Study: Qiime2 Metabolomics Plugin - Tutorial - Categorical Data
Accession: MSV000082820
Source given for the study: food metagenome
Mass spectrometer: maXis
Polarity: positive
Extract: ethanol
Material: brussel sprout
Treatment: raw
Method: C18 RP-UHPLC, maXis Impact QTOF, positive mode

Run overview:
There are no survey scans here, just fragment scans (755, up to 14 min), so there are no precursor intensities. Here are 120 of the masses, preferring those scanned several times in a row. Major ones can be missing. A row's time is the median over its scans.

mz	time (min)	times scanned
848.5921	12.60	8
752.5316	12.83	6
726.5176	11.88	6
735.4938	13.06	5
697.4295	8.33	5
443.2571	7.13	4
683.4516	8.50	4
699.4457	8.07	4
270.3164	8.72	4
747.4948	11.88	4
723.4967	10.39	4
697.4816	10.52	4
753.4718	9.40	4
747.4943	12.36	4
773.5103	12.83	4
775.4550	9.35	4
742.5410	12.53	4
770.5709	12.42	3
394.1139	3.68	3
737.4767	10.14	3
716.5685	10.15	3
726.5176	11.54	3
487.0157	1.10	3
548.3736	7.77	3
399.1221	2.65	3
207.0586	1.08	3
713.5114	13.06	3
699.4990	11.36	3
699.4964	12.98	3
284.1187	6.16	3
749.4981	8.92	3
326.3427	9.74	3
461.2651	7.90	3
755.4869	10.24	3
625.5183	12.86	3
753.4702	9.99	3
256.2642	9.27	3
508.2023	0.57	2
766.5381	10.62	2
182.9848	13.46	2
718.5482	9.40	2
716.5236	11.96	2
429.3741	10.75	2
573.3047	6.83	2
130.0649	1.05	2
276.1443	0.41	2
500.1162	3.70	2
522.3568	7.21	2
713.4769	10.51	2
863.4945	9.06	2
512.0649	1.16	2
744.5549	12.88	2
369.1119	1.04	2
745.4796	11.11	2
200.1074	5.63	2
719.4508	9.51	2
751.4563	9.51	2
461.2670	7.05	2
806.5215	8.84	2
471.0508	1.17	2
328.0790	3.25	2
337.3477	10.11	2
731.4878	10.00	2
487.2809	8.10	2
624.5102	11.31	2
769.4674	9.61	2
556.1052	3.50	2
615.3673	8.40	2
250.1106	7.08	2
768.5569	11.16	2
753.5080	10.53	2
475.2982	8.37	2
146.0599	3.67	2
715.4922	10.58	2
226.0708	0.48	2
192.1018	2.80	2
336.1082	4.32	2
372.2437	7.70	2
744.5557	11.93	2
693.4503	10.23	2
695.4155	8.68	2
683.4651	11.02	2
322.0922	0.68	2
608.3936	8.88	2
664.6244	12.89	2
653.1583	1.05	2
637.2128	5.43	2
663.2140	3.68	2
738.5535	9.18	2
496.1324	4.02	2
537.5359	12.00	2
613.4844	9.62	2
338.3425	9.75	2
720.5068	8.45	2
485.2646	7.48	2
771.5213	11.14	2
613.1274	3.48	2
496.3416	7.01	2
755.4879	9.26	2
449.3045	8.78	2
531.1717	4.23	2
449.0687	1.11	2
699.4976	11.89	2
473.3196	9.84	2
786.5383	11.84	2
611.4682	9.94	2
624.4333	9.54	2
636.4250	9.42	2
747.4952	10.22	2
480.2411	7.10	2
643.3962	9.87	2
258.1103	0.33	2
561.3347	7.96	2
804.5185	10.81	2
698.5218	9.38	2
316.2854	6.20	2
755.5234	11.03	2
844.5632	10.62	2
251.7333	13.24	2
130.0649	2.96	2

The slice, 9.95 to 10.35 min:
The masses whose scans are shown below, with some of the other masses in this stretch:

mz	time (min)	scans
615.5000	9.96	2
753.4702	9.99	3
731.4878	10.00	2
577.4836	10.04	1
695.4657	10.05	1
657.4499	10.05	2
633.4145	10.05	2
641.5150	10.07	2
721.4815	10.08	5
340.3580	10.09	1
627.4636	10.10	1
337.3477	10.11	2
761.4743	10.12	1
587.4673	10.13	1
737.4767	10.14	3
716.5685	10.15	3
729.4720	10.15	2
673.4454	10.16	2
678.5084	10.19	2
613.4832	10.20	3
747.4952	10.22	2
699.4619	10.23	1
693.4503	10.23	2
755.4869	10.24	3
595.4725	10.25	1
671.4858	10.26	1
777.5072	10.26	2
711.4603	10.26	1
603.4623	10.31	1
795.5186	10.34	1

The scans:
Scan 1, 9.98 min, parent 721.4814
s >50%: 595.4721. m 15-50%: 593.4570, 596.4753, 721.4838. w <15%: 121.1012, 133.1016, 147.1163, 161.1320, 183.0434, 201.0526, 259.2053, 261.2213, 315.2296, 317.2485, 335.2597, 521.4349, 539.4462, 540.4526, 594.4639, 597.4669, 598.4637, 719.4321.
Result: Tentatively CCC=CCC=CCC=CCC=CCCCCC(=O)OC(COC(=O)CCCCCCCC=CCC=CCCCCC)COP(=O)(O)OCC or a related isomer (C41H69O8P, [M+H]+). Confidence 0.51. Class: Glycerophospholipids.

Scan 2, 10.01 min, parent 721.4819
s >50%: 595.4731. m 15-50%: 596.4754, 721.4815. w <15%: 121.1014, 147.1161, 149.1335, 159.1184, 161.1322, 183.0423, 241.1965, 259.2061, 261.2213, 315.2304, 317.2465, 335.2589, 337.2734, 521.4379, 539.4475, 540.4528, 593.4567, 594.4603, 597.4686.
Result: Tentatively CCC=CCC=CCC=CCC=CCCCCC(=O)OC(COC(=O)CCCCCCCC=CCC=CCCCCC)COP(=O)(O)OCC or a related isomer (C41H69O8P, [M+H]+). Confidence 0.51. Class: Glycerophospholipids.

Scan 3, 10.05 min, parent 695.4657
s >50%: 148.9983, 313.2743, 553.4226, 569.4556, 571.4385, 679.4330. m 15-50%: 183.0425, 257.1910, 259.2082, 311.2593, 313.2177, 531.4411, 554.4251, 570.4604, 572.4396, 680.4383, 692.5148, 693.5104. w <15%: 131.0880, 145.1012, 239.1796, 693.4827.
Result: Peaks explained: 679.4330 C38H64O8P+, 571.4385 C36H59O5+, 313.2743 C19H37O3+, 257.1910 C18H25O+. Best ion formula, uncertain: C39H68O8P+. Confidence 0.80. Class: Glycerophospholipids.
Possible structures for C39H67O8P [M+H]+ (probability):
- CCC=CCC=CCC=CCC=CCCCCC(=O)OC(COC(=O)CCCCCCCC=CCCCCCC)COP(=O)(O)OCC, p=0.19
- CCC=CCC=CCC=CCC=CCC=CCC(=O)OC(COC(=O)CCCCCCCCCCCCCCC)COP(=O)(O)OCC, p=0.14
- CCC=CCC=CCC=CCCCCCCCC(=O)OC(COC(=O)CCCCCCCC=CCC=CCCC)COP(=O)(O)OCC, p=0.12
- CCC=CCC=CCC=CCCCCCC(=O)OC(COC(=O)CCCCCCCC=CCC=CCCCCC)COP(=O)(O)OCC, p=0.07
- CCC=CCC=CCC=CCC=CCCCCCCC(=O)OC(COC(=O)CCCCCCCC=CCCCC)COP(=O)(O)OCC, p=0.05
- none of these, p=0.43

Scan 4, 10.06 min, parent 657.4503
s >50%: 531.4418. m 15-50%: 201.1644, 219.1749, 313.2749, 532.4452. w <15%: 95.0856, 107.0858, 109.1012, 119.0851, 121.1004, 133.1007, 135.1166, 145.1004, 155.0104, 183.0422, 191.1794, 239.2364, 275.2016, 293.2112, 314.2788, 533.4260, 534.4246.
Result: Likely formula C36H65O8P ([M+H]+, ion C36H66O8P+). Confidence 0.95. Class: Glycerophospholipids.
Possible structures for C36H65O8P [M+H]+ (probability):
- CCC=CCC=CCC=CCCCCC(=O)OC(COC(=O)CCCCCCCCCCCCCCC)COP(=O)(O)OCC (in silico), p=0.13
- CCC=CCC=CCC=CCCCCCC(=O)OC(COC(=O)CCCCCCCCCCCCCC)COP(=O)(O)OCC, p=0.12
- none of these, p=0.75

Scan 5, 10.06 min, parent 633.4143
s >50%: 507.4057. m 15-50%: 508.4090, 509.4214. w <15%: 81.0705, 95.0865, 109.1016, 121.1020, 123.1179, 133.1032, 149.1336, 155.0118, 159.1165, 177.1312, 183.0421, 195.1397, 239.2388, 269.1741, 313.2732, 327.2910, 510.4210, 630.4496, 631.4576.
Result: Small ions: 149.1336 C11H17+, 123.1179 C9H15+, 95.0865 C7H11+. Formula: undetermined. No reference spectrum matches.

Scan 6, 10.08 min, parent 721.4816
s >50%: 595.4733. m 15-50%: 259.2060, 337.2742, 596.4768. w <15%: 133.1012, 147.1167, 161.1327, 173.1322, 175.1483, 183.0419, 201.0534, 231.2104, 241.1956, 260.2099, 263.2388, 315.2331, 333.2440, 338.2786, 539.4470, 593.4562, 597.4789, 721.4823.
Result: Tentatively CCC=CCC=CCC=CCC=CCCCCC(=O)OC(COC(=O)CCCCCCCC=CCC=CCCCCC)COP(=O)(O)OCC or a related isomer (C41H69O8P, [M+H]+). Confidence 0.52. Class: Glycerophospholipids.

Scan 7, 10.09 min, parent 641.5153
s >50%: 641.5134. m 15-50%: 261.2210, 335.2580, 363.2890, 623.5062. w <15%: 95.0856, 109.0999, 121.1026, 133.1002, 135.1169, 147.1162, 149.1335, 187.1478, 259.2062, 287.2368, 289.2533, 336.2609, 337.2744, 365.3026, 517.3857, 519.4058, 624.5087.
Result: Likely formula C41H68O5 ([M+H]+, ion C41H69O5+). Confidence 0.98. Class: Glycerolipids.

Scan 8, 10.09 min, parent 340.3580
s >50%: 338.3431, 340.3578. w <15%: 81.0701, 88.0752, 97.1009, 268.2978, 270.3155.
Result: Fragment formulas: 270.3155 C18H40N+, 88.0752 C4H10NO+. Likely formula C22H45NO ([M+H]+, ion C22H46NO+).

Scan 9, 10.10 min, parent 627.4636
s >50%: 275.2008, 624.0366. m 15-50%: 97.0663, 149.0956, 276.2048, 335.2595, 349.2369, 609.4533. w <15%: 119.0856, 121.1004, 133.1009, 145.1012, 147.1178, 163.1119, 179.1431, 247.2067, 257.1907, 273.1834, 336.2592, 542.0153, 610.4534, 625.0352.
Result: Losses from the precursor: H2O to 609.4533. Assigned product ions: 335.2595 C21H35O3+, 275.2008 C18H27O2+. Best ion formula, uncertain: C39H63O6+. Confidence 0.57.

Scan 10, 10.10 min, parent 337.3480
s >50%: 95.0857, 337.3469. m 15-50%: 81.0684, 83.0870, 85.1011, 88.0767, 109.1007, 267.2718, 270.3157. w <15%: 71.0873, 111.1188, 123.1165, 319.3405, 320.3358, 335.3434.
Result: Small ions: 123.1165 C9H15+, 109.1007 C8H13+, 95.0857 C7H11+, 88.0767 C4H10NO+, 85.1011 C6H13+. Formula: undetermined. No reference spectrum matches.

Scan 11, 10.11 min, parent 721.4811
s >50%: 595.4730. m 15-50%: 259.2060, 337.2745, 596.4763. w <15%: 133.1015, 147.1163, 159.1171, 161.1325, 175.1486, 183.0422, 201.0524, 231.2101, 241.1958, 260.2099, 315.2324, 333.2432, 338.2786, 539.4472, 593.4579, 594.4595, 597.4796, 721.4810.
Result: Tentatively CCC=CCC=CCC=CCC=CCCCCC(=O)OC(COC(=O)CCCCCCCC=CCC=CCCCCC)COP(=O)(O)OCC or a related isomer (C41H69O8P, [M+H]+). Confidence 0.52. Class: Glycerophospholipids.

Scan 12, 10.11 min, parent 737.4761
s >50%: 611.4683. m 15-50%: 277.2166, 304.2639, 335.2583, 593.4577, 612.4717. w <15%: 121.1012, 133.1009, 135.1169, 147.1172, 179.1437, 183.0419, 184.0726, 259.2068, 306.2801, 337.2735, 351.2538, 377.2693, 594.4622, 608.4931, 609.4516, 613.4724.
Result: Small ions: 147.1172 C11H15+, 135.1169 C10H15+, 133.1009 C10H13+, 121.1012 C9H13+. Formula: undetermined. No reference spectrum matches.

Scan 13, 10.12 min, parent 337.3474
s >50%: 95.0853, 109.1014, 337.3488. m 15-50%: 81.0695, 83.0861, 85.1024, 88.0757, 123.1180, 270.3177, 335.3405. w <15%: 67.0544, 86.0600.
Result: Small ions: 123.1180 C9H15+, 109.1014 C8H13+, 95.0853 C7H11+, 88.0757 C4H10NO+, 85.1024 C6H13+. Formula: undetermined. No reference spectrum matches.

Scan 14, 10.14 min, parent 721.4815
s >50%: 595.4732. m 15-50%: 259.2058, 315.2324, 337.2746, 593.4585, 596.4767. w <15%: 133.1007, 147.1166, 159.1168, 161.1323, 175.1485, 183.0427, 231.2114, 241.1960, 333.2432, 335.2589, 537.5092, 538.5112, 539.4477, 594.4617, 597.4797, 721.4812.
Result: Peaks explained: 593.4585 C39H61O4+, 337.2746 C21H37O3+, 315.2324 C21H31O2+, 259.2058 C18H27O+. Tentatively CCC=CCC=CCC=CCC=CCCCCC(=O)OC(COC(=O)CCCCCCCC=CCC=CCCCCC)COP(=O)(O)OCC or a related isomer (C41H69O8P, [M+H]+). Confidence 0.51.

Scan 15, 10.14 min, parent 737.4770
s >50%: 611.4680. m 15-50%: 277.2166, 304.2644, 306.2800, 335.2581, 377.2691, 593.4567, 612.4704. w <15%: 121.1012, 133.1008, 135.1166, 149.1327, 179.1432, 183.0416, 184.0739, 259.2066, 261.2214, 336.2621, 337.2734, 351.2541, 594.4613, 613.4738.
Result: Small ions: 149.1327 C11H17+, 135.1166 C10H15+, 133.1008 C10H13+, 121.1012 C9H13+. Formula: undetermined. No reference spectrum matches.

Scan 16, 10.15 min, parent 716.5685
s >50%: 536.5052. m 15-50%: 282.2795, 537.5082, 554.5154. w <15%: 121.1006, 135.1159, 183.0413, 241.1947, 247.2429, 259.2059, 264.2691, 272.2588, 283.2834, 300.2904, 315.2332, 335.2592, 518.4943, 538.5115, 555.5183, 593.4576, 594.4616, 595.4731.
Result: Losses from the precursor: C6H10O5 to 554.5154, C6H12O6 to 536.5052. Likely formula C40H79NO10 ([M+H-H2O]+, ion C40H78NO9+). Confidence 0.87.

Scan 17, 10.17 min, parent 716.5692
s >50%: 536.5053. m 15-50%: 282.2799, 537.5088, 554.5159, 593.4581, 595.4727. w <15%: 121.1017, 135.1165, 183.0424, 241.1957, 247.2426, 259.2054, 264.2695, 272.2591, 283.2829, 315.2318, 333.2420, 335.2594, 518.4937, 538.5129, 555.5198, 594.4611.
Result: Losses from the precursor: C6H10O5 to 554.5159, C6H12O6 to 536.5053. Likely formula C40H79NO10 ([M+H-H2O]+, ion C40H78NO9+). Confidence 0.87.

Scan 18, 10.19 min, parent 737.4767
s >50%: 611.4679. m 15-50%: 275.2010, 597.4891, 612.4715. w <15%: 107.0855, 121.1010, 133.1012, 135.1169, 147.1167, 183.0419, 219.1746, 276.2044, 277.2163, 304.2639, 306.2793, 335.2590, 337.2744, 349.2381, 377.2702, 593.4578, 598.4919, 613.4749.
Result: Small ions: 147.1167 C11H15+, 135.1169 C10H15+, 133.1012 C10H13+, 121.1010 C9H13+. Formula: undetermined. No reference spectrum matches.

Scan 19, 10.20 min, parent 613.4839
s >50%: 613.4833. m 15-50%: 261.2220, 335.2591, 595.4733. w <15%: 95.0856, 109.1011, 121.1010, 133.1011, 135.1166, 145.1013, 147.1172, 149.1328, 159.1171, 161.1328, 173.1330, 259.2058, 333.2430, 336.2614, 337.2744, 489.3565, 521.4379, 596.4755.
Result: Likely formula C39H64O5 ([M+H]+, ion C39H65O5+). Confidence 0.95. Class: Glycerolipids.

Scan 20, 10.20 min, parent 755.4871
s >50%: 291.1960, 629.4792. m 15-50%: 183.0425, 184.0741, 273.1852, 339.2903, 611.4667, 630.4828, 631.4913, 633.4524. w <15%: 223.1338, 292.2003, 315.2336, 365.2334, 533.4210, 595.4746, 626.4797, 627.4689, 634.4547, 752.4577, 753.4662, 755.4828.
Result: Formula: undetermined. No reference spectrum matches.

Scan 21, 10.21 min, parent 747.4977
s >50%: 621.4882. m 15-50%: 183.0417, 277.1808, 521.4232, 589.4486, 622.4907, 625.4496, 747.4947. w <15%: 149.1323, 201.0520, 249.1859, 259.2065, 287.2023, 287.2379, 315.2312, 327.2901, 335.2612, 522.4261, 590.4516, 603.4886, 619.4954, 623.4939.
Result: Peaks explained: 327.2901 C20H39O3+, 277.1808 C17H25O3+, 259.2065 C18H27O+, 183.0417 C5H12O5P+. Best ion formula, uncertain: C43H72O8P+. Confidence 0.51.
Possible structures for C43H71O8P [M+H]+ (probability):
- CCC=CCC=CCC=CCC=CCCCCC(=O)OC(COC(=O)CCCCCCCCCC=CCC=CCC=CCC)COP(=O)(O)OCC, p=0.20
- CCC=CCC=CCC=CCC=CCCCCCCC(=O)OC(COC(=O)CCCCCCCC=CCC=CCC=CCC)COP(=O)(O)OCC, p=0.11
- CCC=CCC=CCC=CCC=CCCCCCCCCC(=O)OC(COC(=O)CCCCCC=CCC=CCC=CCC)COP(=O)(O)OCC, p=0.08
- none of these, p=0.61

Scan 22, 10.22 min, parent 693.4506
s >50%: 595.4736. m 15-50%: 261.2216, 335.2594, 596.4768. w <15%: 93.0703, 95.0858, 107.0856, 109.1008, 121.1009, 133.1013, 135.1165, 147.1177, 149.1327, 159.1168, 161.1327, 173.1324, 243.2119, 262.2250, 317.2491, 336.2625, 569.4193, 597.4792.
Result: Losses from the precursor: H3PO4 to 595.4736. Assigned product ions: 595.4736 C39H63O4+, 335.2594 C21H35O3+, 261.2216 C18H29O+. Likely the lipid PA 36:6 (C39H65O8P, [M+H]+). Confidence 0.74.

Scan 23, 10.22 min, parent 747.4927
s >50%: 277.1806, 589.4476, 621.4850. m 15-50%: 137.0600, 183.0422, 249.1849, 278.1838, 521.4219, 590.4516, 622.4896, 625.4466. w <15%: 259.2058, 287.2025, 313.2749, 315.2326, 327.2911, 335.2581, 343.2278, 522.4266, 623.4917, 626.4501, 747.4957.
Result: Best ion formula, uncertain: C43H72O8P+.

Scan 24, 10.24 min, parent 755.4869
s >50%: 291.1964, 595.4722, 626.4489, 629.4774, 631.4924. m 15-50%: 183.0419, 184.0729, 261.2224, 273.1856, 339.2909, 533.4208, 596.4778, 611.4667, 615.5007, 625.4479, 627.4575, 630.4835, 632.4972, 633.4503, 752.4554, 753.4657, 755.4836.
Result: Tentative formulas, best first: C41H72O10P+ 0.45. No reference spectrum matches.

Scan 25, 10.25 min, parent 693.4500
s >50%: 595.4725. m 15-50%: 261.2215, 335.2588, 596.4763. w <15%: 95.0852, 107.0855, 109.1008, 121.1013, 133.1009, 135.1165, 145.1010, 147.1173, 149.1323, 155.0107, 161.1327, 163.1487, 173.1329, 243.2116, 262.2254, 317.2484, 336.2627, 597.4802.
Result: Losses from the precursor: H3PO4 to 595.4725. Likely the lipid PA 36:6 (C39H65O8P, [M+H]+). Confidence 0.74.

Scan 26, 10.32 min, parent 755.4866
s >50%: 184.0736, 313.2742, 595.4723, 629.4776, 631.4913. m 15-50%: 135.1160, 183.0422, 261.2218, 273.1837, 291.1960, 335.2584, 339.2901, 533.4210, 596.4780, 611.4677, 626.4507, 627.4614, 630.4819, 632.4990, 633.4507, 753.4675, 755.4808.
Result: Tentative formulas, best first: C41H72O10P+ 0.23; C48H67O7+ 0.13. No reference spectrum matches.

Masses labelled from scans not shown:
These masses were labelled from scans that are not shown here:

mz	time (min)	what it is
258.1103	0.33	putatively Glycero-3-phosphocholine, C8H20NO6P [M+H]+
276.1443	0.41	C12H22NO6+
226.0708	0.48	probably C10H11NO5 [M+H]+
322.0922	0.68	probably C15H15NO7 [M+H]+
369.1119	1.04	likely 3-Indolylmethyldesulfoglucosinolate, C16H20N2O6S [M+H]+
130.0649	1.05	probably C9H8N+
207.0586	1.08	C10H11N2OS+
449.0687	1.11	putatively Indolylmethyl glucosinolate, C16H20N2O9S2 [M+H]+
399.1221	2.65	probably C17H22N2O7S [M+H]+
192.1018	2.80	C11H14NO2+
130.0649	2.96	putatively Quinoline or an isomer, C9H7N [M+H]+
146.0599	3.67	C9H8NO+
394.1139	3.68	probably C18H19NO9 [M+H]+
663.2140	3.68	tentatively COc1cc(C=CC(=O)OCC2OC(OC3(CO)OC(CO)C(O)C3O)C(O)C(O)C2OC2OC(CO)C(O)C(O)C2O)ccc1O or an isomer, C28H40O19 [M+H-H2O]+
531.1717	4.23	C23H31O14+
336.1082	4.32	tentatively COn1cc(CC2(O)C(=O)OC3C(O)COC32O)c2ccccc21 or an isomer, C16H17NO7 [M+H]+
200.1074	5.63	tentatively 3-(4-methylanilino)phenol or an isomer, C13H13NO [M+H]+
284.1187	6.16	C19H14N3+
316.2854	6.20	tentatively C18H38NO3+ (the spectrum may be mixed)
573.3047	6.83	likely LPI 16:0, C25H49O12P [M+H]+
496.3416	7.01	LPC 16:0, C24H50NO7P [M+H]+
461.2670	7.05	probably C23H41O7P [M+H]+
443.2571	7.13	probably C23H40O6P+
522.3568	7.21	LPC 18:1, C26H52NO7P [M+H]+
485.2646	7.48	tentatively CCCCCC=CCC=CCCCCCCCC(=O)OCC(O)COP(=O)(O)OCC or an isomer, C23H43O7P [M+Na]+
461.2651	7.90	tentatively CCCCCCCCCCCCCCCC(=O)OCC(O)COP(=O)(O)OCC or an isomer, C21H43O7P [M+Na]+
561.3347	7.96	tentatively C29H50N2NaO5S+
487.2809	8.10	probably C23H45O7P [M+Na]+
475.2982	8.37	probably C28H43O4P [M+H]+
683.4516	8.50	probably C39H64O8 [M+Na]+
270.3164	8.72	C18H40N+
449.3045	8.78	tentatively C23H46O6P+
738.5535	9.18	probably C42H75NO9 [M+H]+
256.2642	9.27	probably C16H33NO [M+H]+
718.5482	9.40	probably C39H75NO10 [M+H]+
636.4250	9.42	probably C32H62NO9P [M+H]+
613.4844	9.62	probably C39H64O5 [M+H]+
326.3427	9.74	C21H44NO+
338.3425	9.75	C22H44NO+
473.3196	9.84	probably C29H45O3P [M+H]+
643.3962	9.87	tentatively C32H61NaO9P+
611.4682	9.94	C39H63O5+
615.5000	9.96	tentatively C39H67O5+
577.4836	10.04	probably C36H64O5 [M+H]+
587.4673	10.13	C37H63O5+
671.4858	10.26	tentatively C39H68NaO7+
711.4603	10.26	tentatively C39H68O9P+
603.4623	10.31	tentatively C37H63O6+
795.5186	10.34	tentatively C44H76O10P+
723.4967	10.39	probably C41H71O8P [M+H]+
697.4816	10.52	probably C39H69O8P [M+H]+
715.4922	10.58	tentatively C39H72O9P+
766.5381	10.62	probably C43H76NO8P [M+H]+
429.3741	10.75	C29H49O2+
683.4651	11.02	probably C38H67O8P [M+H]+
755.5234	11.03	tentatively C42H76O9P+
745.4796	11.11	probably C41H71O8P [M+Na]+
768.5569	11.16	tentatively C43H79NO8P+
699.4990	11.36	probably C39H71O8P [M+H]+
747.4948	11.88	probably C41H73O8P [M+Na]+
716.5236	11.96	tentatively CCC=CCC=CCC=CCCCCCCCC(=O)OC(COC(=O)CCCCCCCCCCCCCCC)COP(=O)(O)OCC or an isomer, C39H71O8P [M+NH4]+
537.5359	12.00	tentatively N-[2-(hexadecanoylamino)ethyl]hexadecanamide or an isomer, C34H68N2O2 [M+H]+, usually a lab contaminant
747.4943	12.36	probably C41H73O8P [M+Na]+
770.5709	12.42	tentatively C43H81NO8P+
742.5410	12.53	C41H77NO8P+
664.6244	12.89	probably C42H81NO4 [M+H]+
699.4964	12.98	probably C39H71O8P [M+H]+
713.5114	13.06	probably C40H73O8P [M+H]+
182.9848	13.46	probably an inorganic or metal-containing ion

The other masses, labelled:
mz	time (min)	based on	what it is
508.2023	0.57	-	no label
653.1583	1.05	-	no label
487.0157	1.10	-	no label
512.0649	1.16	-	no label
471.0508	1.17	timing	probably [M+Na]+ of the molecule that gives 449.0687 (putatively Indolylmethyl glucosinolate)
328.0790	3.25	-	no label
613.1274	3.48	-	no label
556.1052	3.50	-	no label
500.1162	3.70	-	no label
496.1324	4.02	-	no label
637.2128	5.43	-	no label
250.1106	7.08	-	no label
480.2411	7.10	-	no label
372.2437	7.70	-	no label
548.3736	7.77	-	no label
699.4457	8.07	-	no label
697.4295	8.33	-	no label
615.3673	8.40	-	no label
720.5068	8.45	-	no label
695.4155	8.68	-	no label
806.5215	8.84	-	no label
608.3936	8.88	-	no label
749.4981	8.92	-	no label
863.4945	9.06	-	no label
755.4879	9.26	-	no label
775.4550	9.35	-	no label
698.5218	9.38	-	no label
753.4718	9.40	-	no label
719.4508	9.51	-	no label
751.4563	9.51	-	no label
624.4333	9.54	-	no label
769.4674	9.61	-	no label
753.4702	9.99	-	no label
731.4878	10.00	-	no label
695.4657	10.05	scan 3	tentatively C39H68O8P+
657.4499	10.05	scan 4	probably C36H65O8P [M+H]+
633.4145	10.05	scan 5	no label
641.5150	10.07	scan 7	probably C41H68O5 [M+H]+
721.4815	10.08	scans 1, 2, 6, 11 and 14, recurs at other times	tentatively CCC=CCC=CCC=CCC=CCCCCC(=O)OC(COC(=O)CCCCCCCC=CCC=CCCCCC)COP(=O)(O)OCC or an isomer, C41H69O8P [M+H]+ (perhaps background, or a peak's tail)
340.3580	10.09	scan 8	probably C22H45NO [M+H]+
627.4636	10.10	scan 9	tentatively C39H63O6+
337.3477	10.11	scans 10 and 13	no label
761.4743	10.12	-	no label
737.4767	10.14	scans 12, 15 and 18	no label
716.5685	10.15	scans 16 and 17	probably C40H79NO10 [M+H-H2O]+
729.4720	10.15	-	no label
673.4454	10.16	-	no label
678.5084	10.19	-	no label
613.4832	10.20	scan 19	probably C39H64O5 [M+H]+
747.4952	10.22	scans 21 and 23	tentatively C43H72O8P+
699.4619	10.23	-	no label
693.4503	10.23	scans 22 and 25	likely PA 36:6, C39H65O8P [M+H]+
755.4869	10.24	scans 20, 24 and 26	no label
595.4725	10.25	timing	probably [M+H-H2O]+ of the molecule that gives 613.4832 (C39H64O5)
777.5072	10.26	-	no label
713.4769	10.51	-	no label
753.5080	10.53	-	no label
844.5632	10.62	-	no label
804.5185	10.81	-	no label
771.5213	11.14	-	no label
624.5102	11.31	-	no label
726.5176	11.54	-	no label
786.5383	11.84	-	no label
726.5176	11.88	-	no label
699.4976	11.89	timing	probably [M+H]+ of the molecule that gives 716.5236 (C39H71O8P)
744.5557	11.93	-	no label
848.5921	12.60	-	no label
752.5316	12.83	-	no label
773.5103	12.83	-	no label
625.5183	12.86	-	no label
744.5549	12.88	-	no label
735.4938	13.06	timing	probably [M+Na]+ of the molecule that gives 713.5114 (C40H73O8P)
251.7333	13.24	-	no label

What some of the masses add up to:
- At 1.11 min, 2 masses probably come from one molecule, putatively Indolylmethyl glucosinolate (C16H20N2O9S2): 449.0687 [M+H]+ and 471.0508 [M+Na]+.
- At 10.20 min, 2 masses probably come from one molecule, C39H64O5: 613.4832 [M+H]+ and 595.4725 [M+H-H2O]+.
- At 11.96 min, 2 masses probably come from one molecule, tentatively CCC=CCC=CCC=CCCCCCCCC(=O)OC(COC(=O)CCCCCCCCCCCCCCC)COP(=O)(O)OCC or an isomer (C39H71O8P): 716.5236 [M+NH4]+ and 699.4976 [M+H]+.
- At 13.06 min, 2 masses probably come from one molecule, C40H73O8P: 713.5114 [M+H]+ and 735.4938 [M+Na]+.